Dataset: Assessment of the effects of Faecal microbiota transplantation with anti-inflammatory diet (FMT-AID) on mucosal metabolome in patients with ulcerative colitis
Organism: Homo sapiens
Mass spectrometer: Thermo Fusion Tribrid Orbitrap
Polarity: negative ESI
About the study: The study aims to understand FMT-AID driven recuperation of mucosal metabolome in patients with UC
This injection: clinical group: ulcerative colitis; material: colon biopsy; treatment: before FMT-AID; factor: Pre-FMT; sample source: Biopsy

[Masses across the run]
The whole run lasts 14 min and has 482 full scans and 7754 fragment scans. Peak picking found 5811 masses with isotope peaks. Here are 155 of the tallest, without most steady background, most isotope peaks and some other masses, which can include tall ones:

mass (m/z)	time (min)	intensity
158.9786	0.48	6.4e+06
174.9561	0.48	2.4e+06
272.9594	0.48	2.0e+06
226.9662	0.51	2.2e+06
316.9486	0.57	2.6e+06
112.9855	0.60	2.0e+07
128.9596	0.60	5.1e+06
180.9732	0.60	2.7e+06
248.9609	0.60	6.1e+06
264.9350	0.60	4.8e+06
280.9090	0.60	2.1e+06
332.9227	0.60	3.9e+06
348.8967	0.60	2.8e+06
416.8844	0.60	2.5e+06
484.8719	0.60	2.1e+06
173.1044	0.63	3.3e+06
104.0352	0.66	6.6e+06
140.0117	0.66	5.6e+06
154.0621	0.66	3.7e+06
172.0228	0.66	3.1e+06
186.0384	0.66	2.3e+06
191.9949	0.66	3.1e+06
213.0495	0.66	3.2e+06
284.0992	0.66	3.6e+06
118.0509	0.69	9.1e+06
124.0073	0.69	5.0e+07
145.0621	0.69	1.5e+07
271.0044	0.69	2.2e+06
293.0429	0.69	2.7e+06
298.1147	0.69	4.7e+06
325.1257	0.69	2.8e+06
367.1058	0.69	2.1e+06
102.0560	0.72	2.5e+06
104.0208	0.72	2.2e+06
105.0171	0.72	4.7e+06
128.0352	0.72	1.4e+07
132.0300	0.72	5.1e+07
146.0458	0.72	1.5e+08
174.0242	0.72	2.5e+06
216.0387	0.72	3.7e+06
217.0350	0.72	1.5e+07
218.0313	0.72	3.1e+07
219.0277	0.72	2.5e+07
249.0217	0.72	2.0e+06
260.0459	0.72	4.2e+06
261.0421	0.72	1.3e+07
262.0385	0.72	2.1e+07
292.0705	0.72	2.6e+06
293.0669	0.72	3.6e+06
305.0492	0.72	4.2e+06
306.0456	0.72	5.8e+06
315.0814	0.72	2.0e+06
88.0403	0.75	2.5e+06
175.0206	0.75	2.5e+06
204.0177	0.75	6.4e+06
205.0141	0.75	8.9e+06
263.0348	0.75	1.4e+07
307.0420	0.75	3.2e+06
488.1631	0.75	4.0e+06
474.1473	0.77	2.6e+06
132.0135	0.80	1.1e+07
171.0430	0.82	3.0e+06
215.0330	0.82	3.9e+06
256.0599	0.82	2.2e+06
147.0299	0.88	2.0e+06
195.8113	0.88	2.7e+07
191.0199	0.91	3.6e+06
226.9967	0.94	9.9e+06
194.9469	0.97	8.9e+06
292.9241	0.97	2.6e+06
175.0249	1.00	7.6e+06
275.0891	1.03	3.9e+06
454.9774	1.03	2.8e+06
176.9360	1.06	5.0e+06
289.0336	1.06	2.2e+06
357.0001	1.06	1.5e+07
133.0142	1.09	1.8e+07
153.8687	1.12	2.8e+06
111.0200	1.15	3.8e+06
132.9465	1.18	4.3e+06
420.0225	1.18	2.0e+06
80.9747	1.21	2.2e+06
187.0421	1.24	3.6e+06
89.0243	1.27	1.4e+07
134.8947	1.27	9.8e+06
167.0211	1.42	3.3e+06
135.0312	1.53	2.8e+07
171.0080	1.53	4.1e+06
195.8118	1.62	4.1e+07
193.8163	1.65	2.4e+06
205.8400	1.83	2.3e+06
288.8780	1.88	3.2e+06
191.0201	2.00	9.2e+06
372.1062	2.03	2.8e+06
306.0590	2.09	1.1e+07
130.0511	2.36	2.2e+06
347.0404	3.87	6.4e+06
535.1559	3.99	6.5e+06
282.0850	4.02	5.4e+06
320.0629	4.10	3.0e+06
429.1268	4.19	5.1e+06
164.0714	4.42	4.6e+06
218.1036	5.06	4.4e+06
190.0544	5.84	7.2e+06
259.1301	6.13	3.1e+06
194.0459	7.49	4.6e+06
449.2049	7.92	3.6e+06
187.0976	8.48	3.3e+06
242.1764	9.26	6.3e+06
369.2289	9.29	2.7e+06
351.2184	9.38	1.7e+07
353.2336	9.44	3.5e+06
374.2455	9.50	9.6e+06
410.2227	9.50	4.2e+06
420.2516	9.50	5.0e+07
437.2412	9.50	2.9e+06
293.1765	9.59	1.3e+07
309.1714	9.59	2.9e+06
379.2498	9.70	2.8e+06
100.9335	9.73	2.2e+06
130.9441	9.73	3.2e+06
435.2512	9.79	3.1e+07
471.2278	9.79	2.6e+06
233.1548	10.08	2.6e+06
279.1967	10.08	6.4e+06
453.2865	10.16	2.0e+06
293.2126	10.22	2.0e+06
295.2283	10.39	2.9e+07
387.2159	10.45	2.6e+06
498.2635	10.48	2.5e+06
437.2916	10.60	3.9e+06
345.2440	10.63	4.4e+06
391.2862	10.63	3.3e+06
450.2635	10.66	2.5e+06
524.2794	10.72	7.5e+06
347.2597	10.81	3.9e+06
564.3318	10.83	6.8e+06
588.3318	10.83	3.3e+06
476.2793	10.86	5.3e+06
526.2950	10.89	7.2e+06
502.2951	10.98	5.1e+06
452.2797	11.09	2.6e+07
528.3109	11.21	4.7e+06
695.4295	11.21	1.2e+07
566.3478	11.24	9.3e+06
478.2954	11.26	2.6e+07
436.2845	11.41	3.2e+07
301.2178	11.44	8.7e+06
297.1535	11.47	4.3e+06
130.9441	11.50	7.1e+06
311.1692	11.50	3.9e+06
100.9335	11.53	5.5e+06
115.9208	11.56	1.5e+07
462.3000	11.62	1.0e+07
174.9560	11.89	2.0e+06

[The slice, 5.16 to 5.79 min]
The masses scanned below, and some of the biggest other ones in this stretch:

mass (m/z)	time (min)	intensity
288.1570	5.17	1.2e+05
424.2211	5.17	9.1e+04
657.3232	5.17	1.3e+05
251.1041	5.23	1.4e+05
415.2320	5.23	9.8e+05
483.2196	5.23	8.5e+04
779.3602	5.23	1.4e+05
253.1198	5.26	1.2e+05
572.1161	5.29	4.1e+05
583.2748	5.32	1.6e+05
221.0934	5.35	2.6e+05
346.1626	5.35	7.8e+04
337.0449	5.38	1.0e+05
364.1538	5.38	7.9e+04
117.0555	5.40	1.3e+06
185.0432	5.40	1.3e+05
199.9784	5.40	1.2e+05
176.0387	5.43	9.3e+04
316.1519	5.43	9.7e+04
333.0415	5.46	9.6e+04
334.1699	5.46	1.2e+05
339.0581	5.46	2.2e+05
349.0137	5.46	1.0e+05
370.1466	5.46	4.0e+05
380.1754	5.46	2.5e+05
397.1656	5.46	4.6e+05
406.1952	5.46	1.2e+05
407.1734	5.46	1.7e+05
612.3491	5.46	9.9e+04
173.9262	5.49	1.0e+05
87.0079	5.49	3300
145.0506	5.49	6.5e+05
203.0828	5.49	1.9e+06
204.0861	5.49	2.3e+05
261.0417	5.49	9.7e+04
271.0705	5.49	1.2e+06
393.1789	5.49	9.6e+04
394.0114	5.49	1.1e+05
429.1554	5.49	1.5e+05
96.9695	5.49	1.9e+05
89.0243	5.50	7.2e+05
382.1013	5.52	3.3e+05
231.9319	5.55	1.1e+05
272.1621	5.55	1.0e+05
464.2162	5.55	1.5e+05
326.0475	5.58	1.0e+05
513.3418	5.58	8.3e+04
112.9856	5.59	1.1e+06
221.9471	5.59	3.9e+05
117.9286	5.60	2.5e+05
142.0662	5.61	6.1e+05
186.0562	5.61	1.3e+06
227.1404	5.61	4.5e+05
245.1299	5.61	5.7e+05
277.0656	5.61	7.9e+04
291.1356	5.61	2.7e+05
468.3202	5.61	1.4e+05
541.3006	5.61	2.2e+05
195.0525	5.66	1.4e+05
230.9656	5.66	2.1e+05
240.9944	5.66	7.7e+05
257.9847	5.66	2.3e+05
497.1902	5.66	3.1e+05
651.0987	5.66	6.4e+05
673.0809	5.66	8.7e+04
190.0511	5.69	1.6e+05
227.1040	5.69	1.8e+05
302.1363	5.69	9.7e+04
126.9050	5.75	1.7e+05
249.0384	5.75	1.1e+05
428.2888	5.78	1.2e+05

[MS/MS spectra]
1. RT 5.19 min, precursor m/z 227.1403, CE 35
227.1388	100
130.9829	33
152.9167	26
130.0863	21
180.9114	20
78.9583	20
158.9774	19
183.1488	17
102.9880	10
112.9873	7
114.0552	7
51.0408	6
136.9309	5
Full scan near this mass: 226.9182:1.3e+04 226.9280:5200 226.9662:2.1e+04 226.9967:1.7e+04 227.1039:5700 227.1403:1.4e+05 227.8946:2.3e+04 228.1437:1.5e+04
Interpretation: Ion formula probably C11H19N2O3-.

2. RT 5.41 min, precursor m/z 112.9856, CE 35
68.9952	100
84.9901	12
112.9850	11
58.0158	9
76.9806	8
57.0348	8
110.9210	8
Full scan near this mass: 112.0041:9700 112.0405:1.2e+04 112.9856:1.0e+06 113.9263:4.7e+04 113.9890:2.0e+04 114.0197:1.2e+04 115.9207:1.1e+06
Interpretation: Composition C2F3O2-; not identified further.
Peaks: 68.9952 CF3- (loss of CO2) | 84.9901 CF3O- (loss of CO) | 112.9850 C2F3O2- (precursor)

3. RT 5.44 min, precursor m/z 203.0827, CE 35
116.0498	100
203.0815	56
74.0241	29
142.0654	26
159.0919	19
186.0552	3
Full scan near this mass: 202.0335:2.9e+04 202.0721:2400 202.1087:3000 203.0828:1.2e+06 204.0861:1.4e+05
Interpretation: Composition C11H11N2O2-; not identified further. Likely class: Indoles and derivatives.
Peaks: 74.0241 C2H4NO2- | 116.0498 C8H6N- (loss of C3H5NO2) | 142.0654 C10H8N- (loss of CH3NO2) | 159.0919 C10H11N2- (loss of CO2) | 203.0815 C11H11N2O2- (precursor)

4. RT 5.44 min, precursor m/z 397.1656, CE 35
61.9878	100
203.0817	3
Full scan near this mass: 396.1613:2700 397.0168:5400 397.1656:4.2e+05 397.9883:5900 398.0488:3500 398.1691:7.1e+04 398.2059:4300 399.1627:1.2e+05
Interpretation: Tentative formulas, best first: C15H29N2O8S- 0.71. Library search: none.

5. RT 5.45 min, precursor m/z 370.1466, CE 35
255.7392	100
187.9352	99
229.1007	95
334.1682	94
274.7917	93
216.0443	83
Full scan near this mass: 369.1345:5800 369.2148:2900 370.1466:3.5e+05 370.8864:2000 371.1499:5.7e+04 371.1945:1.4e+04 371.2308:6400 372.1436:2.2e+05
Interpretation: Composition C18H26Cl2N3O-; not identified further. This ion alone may not settle the call. Much of the strong signal is not assigned to this ion.

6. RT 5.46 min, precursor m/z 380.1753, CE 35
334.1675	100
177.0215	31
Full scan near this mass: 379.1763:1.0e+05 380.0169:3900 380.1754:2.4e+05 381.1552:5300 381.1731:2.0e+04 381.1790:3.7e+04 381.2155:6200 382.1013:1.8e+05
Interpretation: Comes out with scan 5, and together they fit one molecule, C18H26ClN3O, as [M+Cl]- there and [M+HCOO]- here. The ion is then C19H27ClN3O3-.
Peaks: 177.0215 C9H6ClN2- | 334.1675 C18H25ClN3O- (loss of CH2O2)

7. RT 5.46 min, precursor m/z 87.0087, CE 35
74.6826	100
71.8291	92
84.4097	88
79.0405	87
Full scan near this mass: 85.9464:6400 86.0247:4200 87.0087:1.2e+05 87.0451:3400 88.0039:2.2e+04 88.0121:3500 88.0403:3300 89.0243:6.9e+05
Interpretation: Composition C3H3O3-; not identified further. Possibly formed in the source. Much of the strong signal is not assigned to this ion.

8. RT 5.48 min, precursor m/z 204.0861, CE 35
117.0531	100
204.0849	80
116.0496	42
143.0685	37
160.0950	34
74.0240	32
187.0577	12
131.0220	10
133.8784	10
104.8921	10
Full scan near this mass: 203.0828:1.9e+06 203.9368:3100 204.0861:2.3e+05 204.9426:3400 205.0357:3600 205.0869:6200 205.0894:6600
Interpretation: Composition C11H11N2O2-; not identified further. What was isolated is the M+1 isotope of that ion.

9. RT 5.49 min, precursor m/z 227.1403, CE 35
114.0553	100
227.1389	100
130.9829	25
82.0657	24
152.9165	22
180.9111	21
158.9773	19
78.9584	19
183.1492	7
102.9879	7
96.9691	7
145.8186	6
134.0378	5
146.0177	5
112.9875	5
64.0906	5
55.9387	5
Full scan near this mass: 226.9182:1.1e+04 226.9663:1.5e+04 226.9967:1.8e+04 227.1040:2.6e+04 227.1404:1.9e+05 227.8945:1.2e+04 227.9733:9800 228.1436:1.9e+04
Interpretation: [M-H]- of C11H20N2O3; probably Leucylproline, CC(C)CC(N)C(=O)N1CCCC1C(=O)O or a near isomer. Likely class: Carboxylic acids and derivatives.
Peaks: 82.0657 C5H8N- | 114.0553 C5H8NO2- | 183.1492 C10H19N2O- (loss of CO2) | 227.1389 C11H19N2O3- (precursor)

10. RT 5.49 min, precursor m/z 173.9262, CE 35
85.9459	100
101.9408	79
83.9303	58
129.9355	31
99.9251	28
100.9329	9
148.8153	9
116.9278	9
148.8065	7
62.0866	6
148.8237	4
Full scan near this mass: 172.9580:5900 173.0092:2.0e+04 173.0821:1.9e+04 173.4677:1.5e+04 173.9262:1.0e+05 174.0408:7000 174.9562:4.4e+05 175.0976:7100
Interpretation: Likely inorganic or metal-containing ion.

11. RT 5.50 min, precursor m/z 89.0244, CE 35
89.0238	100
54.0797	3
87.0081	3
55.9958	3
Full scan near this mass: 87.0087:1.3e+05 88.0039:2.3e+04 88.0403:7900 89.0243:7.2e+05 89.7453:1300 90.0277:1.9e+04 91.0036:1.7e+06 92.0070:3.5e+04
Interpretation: Ion formula probably C3H5O3-.

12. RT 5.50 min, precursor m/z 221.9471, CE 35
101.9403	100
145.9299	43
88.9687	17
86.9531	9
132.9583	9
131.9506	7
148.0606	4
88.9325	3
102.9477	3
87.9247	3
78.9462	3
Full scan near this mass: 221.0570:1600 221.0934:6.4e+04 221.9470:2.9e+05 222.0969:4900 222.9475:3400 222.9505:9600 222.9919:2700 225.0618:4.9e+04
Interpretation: Likely inorganic or metal-containing ion.

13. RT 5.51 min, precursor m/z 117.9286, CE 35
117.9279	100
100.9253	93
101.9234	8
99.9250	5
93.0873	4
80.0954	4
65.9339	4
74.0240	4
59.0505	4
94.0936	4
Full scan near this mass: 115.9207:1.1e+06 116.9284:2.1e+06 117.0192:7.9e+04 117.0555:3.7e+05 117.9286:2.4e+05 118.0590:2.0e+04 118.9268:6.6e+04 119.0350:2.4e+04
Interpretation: Likely inorganic or metal-containing ion. This scan alone may not settle the call.

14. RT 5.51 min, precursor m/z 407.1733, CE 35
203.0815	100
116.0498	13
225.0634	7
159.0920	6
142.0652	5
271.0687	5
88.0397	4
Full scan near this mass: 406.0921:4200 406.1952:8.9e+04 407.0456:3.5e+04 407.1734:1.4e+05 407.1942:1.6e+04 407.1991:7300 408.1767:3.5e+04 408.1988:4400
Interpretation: Comes out with scan 3, and together they fit one molecule, C11H12N2O2, as [M-H]- there and [2M-H]- here. So this ion is probably C22H23N4O4-.
Peaks: 116.0498 C8H6N- | 142.0652 C10H8N- | 159.0920 C10H11N2- | 203.0815 C11H11N2O2-

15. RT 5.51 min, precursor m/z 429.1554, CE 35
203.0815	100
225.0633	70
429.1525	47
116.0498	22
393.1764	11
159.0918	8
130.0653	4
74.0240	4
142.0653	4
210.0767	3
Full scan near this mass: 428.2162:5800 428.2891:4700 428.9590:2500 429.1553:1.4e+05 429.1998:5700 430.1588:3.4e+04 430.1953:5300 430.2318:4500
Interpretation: Comes out with scan 3, and the two masses fit one molecule, C11H12N2O2, as [M-H]- there and [2M+Na-2H]- here. So this ion is probably C22H22N4NaO4-.
Peaks: 74.0240 C2H4NO2- | 116.0498 C8H6N- | 130.0653 C9H8N- | 159.0918 C10H11N2- | 203.0815 C11H11N2O2- | 225.0633 C11H10N2NaO2- | 429.1525 C22H22N4NaO4- (precursor)

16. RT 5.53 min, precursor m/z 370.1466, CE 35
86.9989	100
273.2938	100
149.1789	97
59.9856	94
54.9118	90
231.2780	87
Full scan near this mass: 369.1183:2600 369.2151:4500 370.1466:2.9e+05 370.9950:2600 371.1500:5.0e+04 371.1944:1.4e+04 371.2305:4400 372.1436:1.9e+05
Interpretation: Ion formula probably C18H26Cl2N3O-. This ion alone may not settle the call. Much of the strong signal is not assigned to this ion.

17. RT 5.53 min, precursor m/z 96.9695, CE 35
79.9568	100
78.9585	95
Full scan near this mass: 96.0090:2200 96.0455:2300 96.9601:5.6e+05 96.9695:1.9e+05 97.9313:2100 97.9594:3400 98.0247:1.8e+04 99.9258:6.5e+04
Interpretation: Composition H2O4P-; not identified further. Possibly formed in the source. The spectrum may be mixed.

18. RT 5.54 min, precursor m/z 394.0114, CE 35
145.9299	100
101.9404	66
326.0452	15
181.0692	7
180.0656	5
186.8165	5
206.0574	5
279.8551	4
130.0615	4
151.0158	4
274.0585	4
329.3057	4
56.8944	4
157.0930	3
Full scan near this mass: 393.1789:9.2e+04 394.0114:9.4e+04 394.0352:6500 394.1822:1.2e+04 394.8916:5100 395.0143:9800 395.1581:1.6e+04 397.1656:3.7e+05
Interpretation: Likely inorganic or metal-containing ion.

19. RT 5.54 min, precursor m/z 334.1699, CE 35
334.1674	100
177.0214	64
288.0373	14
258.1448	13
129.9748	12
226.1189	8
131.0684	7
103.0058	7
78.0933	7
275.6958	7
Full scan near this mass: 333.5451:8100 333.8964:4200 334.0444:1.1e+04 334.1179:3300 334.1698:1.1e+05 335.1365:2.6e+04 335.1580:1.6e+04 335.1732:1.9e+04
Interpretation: Comes out with scan 5, and the two masses fit one molecule, C18H26ClN3O, as [M+Cl]- there and [M-H]- here. [M-H]- of C18H26ClN3O; best candidate, uncertain: Hydroxychloroquine, CCN(CCO)CCCC(C)Nc1ccnc2cc(Cl)ccc12. Likely class: Quinolines and derivatives.
Candidates for C18H26ClN3O [M-H]-, with the chance of each: Hydroxychloroquine, CCN(CCO)CCCC(C)Nc1ccnc2cc(Cl)ccc12: 0.62 | none of these: 0.38
Peaks: 103.0058 C3H4ClN2- | 177.0214 C9H6ClN2- | 334.1674 C18H25ClN3O- (precursor)

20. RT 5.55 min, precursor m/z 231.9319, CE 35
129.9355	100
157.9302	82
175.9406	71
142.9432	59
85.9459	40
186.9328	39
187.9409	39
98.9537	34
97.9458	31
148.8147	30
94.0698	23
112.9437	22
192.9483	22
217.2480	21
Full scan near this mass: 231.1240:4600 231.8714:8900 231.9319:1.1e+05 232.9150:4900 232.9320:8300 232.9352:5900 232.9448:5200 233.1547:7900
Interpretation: Likely inorganic or metal-containing ion.

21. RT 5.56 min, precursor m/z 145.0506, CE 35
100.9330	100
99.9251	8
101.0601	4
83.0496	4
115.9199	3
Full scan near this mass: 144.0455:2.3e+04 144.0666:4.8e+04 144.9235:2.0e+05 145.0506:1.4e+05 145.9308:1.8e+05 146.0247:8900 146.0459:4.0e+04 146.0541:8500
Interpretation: Composition C6H9O4-; not identified further. Much of the strong signal is not assigned to this ion. The spectrum may be mixed.

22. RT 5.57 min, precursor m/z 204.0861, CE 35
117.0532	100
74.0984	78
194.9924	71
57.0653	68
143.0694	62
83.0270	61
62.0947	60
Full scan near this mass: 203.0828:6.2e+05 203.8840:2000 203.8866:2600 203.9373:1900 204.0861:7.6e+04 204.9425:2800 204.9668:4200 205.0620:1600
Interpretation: Ion formula probably C11H11N2O2-. What was isolated is the M+1 isotope of that ion.

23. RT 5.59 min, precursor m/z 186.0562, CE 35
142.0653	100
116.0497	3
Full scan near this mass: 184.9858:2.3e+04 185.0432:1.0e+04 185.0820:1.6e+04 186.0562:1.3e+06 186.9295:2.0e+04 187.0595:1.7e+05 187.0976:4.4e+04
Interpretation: C11H8NO2-; most likely C11H9NO2 as [M-H]-. No structure assigned. Likely class: Indoles and derivatives.
Candidates for C11H9NO2 [M-H]-, with the chance of each: Indoleacrylic acid, O=C(O)C=Cc1c[nH]c2ccccc12: 0.36 | none of these: 0.64
Peaks: 142.0653 C10H8N- (loss of CO2)

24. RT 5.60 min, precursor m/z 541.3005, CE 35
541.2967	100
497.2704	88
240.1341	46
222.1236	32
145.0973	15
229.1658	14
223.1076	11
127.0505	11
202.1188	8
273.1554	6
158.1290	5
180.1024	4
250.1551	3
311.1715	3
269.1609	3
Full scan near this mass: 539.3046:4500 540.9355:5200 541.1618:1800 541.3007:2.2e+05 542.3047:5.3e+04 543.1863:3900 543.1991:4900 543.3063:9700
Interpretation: C24H41N6O8-; most likely C24H42N6O8 as [M-H]-. No structure assigned. Likely class: Polypeptides.
Peaks: 127.0505 C5H7N2O2- | 145.0973 C6H13N2O2- | 158.1290 C7H16N3O- | 180.1024 C10H14NO2- | 202.1188 C8H16N3O3- | 222.1236 C11H16N3O2- | 223.1076 C11H15N2O3- | 229.1658 C10H21N4O2- | 240.1341 C11H18N3O3- | 273.1554 C11H21N4O4- | 497.2704 C22H37N6O7- (loss of C2H4O) | 541.2967 C24H41N6O8- (precursor)

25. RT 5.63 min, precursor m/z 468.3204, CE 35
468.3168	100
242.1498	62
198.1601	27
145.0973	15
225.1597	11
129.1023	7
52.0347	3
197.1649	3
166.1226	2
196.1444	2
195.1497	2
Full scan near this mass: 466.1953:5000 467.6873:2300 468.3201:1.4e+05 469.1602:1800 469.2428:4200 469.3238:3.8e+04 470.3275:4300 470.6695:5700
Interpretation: C23H42N5O5-; most likely C23H43N5O5 as [M-H]-. No structure assigned. Likely class: Polypeptides.
Candidates for C23H43N5O5 [M-H]-, with the chance of each: CCC(C)C(NC(=O)C(N)CC(C)C)C(=O)N1CCCC1C(=O)NC(CCCCN)C(=O)O (in silico): 0.04 | CCC(C)C(N)C(=O)NC(CC(C)C)C(=O)N1CCCC1C(=O)NC(CCCCN)C(=O)O (in silico): 0.03 | CCC(C)C(N)C(=O)NC(C(=O)N1CCCC1C(=O)NC(CCCCN)C(=O)O)C(C)CC (in silico): 0.03 | none of these: 0.90
Peaks: 129.1023 C6H13N2O- | 145.0973 C6H13N2O2- | 197.1649 C11H21N2O- | 198.1601 C10H20N3O- | 225.1597 C12H21N2O2- | 242.1498 C11H20N3O3- | 468.3168 C23H42N5O5- (precursor)

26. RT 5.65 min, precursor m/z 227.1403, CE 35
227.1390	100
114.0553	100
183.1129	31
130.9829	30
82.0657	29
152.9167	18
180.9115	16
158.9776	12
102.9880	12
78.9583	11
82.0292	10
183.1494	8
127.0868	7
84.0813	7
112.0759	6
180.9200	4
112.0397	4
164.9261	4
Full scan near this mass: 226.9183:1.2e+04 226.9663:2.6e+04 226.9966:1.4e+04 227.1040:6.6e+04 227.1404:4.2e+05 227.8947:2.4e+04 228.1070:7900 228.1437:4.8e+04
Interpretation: Composition C11H19N2O3-; not identified further. Likely class: Carboxylic acids and derivatives. Possibly formed in the source.
Peaks: 82.0292 C4H4NO- | 82.0657 C5H8N- | 84.0813 C5H10N- | 112.0759 C6H10NO- | 114.0553 C5H8NO2- | 127.0868 C6H11N2O- | 183.1129 C9H15N2O2- (loss of C2H4O) | 183.1494 C10H19N2O- (loss of CO2) | 227.1390 C11H19N2O3- (precursor)

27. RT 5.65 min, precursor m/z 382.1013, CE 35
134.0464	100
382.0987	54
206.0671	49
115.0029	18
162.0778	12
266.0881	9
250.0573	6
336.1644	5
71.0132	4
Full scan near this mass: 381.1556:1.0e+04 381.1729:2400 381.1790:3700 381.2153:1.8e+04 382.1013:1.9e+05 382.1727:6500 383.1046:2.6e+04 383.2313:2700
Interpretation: C14H17N5O8, seen as [M-H]-. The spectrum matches S-N6-succinyladenosine, O=C(O)CC(Nc1ncnc2c1ncn2C1OC(CO)C(O)C1O)C(=O)O (MSI level 2). Compound class: Nucleosides, nucleotides, and analogues / Purine nucleosides.
Peaks: 71.0132 C3H3O2- | 115.0029 C4H3O4- (*C(CC(=O)O)C(=O)O) | 134.0464 C5H4N5- deprotonated adenine | 162.0778 C7H8N5- | 206.0671 C8H8N5O2- | 250.0573 C9H8N5O4- (*n1cnc2c(NC(CC(=O)O)C(=O)O)ncnc21) | 266.0881 C10H12N5O4- (*Nc1ncnc2c1ncn2C1OC(CO)C(O)C1O) | 382.0987 C14H16N5O8- (precursor)

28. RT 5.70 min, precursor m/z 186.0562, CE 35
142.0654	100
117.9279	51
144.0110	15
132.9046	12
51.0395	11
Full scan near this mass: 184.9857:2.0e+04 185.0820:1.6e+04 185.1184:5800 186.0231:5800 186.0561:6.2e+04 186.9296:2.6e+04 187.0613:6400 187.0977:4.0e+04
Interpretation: C11H8NO2-; most likely C11H9NO2 as [M-H]-. No structure assigned.
Candidates for C11H9NO2 [M-H]-, with the chance of each: 3-amino-2-naphthoic acid, Nc1cc2ccccc2cc1C(=O)O: 0.28 | Indoleacrylic acid, O=C(O)C=Cc1c[nH]c2ccccc12: 0.07 | none of these: 0.65
Peaks: 142.0654 C10H8N- (loss of CO2)

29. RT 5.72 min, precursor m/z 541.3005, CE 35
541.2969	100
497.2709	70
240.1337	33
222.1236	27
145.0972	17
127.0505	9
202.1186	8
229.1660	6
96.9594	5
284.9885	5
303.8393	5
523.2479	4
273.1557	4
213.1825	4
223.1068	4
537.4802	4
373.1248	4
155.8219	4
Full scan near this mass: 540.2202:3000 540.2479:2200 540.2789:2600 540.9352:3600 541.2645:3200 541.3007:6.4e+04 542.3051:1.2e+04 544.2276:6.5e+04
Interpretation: C24H41N6O8-; most likely C24H42N6O8 as [M-H]-. No structure assigned. Likely class: Polypeptides.
Peaks: 127.0505 C5H7N2O2- | 145.0972 C6H13N2O2- | 202.1186 C8H16N3O3- | 213.1825 C9H21N6- | 222.1236 C11H16N3O2- | 223.1068 C11H15N2O3- | 229.1660 C10H21N4O2- | 240.1337 C11H18N3O3- | 273.1557 C11H21N4O4- | 497.2709 C22H37N6O7- (loss of C2H4O) | 541.2969 C24H41N6O8- (precursor)

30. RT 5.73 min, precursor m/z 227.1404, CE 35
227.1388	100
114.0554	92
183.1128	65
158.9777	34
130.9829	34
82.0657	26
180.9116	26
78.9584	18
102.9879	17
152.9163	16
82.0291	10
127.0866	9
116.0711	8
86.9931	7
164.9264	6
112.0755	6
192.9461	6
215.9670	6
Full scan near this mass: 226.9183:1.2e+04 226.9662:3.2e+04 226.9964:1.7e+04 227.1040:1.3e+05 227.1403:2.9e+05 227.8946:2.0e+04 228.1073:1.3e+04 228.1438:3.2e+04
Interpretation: Ion formula probably C11H19N2O3-. Likely class: Carboxylic acids and derivatives. Possibly formed in the source.
Peaks: 82.0291 C4H4NO- | 82.0657 C5H8N- | 112.0755 C6H10NO- | 114.0554 C5H8NO2- | 116.0711 C5H10NO2- | 127.0866 C6H11N2O- | 183.1128 C9H15N2O2- (loss of C2H4O) | 227.1388 C11H19N2O3- (precursor)

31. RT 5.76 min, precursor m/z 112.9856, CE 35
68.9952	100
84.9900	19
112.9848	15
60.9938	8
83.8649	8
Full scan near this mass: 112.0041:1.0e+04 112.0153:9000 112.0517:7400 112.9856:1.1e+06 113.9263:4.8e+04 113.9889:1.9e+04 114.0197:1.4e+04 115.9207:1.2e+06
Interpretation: Composition C2F3O2-; not identified further.
Peaks: 68.9952 CF3- (loss of CO2) | 84.9900 CF3O- (loss of CO) | 112.9848 C2F3O2- (precursor)

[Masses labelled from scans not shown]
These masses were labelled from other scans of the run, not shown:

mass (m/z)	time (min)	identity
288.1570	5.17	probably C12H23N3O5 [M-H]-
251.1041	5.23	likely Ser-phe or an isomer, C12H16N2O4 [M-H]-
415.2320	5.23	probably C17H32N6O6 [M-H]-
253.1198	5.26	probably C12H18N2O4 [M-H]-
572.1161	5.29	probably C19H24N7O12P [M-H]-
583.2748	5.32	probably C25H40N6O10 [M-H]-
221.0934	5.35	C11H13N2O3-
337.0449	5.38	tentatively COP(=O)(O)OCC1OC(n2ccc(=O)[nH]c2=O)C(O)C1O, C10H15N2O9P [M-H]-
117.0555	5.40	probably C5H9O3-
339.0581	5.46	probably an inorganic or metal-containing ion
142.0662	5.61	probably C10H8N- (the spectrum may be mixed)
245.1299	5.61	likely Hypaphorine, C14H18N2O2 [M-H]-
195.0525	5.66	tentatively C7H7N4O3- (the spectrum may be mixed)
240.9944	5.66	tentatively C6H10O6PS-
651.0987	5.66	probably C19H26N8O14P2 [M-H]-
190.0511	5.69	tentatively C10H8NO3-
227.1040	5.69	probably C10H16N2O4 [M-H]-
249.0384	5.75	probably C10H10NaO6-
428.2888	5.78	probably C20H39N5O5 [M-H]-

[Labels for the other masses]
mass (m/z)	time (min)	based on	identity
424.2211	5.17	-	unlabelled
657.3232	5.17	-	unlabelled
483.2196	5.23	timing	probably [M-H+HCOONa]- of the molecule that gives 415.2320 (C17H32N6O6)
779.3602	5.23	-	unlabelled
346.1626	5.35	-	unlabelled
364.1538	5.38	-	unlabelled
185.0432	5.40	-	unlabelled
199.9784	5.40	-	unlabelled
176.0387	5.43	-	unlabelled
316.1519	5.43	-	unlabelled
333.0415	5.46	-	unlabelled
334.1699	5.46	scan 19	tentatively Hydroxychloroquine, C18H26ClN3O [M-H]-
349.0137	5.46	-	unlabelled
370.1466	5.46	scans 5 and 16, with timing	probably [M+Cl]- of the molecule that gives 334.1699 (tentatively Hydroxychloroquine)
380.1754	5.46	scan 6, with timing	probably [M+HCOO]- of the molecule that gives 334.1699 (tentatively Hydroxychloroquine)
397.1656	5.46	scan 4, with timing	probably [M+NO3]- of the molecule that gives 334.1699 (tentatively Hydroxychloroquine)
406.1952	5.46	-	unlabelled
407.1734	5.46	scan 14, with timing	probably [2M-H]- of the molecule that gives 203.0828 (C11H12N2O2)
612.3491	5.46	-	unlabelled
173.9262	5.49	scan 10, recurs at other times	probably an inorganic or metal-containing ion (perhaps background, or a peak's tail)
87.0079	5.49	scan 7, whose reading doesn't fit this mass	unlabelled
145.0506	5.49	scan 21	probably C6H9O4- (the spectrum may be mixed)
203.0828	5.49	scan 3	C11H11N2O2-, which with 271.0705, 407.1734 and 429.1554 fits [M-H]- of C11H12N2O2
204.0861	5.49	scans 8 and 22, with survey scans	probably an isotope peak of 203.0828
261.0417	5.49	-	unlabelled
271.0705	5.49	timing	probably [M-H+HCOONa]- of the molecule that gives 203.0828 (C11H12N2O2)
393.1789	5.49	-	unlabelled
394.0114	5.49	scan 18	probably an inorganic or metal-containing ion
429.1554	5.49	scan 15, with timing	probably [2M+Na-2H]- of the molecule that gives 203.0828 (C11H12N2O2)
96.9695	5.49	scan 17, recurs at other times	probably H2O4P- (the spectrum may be mixed) (perhaps background, or a peak's tail)
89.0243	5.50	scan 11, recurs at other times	tentatively C3H5O3- (perhaps background, or a peak's tail)
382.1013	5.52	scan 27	putatively S-N6-succinyladenosine, C14H17N5O8 [M-H]-
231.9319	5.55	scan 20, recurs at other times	probably an inorganic or metal-containing ion (perhaps background, or a peak's tail)
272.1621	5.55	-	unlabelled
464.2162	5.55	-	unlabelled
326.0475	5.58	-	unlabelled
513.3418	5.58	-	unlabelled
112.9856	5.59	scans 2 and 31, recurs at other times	C2F3O2- (perhaps background, or a peak's tail)
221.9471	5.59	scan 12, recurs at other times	probably an inorganic or metal-containing ion (perhaps background, or a peak's tail)
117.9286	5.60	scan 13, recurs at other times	probably an inorganic or metal-containing ion (perhaps background, or a peak's tail)
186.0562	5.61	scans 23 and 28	probably C11H9NO2 [M-H]-
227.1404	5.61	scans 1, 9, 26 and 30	likely Leucylproline or an isomer, C11H20N2O3 [M-H]-
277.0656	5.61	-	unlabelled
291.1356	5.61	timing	probably [M+HCOO]- of the molecule that gives 245.1299 (likely Hypaphorine)
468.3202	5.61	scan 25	probably C23H43N5O5 [M-H]-
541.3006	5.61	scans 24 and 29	probably C24H42N6O8 [M-H]-
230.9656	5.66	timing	probably [M+Cl]- of the molecule that gives 240.9944 (tentatively C5H9O4PS)
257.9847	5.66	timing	probably [M+NO3]- of the molecule that gives 240.9944 (tentatively C5H9O4PS)
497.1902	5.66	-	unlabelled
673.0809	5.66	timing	probably [M+Na-2H]- of the molecule that gives 651.0987 (C19H26N8O14P2)
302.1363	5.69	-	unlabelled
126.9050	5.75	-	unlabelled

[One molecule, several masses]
- At 5.23 min, 2 masses probably come from one molecule, C17H32N6O6: 415.2320 [M-H]- and 483.2196 [M-H+HCOONa]-.
- At 5.46 min, 4 masses probably come from one molecule, tentatively Hydroxychloroquine (C18H26ClN3O): 334.1699 [M-H]-, 380.1754 [M+HCOO]-, 370.1466 [M+Cl]- and 397.1656 [M+NO3]-.
- At 5.49 min, 4 masses probably come from one molecule, C11H12N2O2: 203.0828 [M-H]-, 271.0705 [M-H+HCOONa]-, 407.1734 [2M-H]- and 429.1554 [2M+Na-2H]-.
- At 5.61 min, 2 masses probably come from one molecule, likely Hypaphorine (C14H18N2O2): 245.1299 [M-H]- and 291.1356 [M+HCOO]-.
- At 5.66 min, 2 masses probably come from one molecule, C19H26N8O14P2: 651.0987 [M-H]- and 673.0809 [M+Na-2H]-.
- At 5.66 min, 3 masses probably come from one molecule, C5H9O4PS: 240.9944 [M+HCOO]-, 230.9656 [M+Cl]- and 257.9847 [M+NO3]-.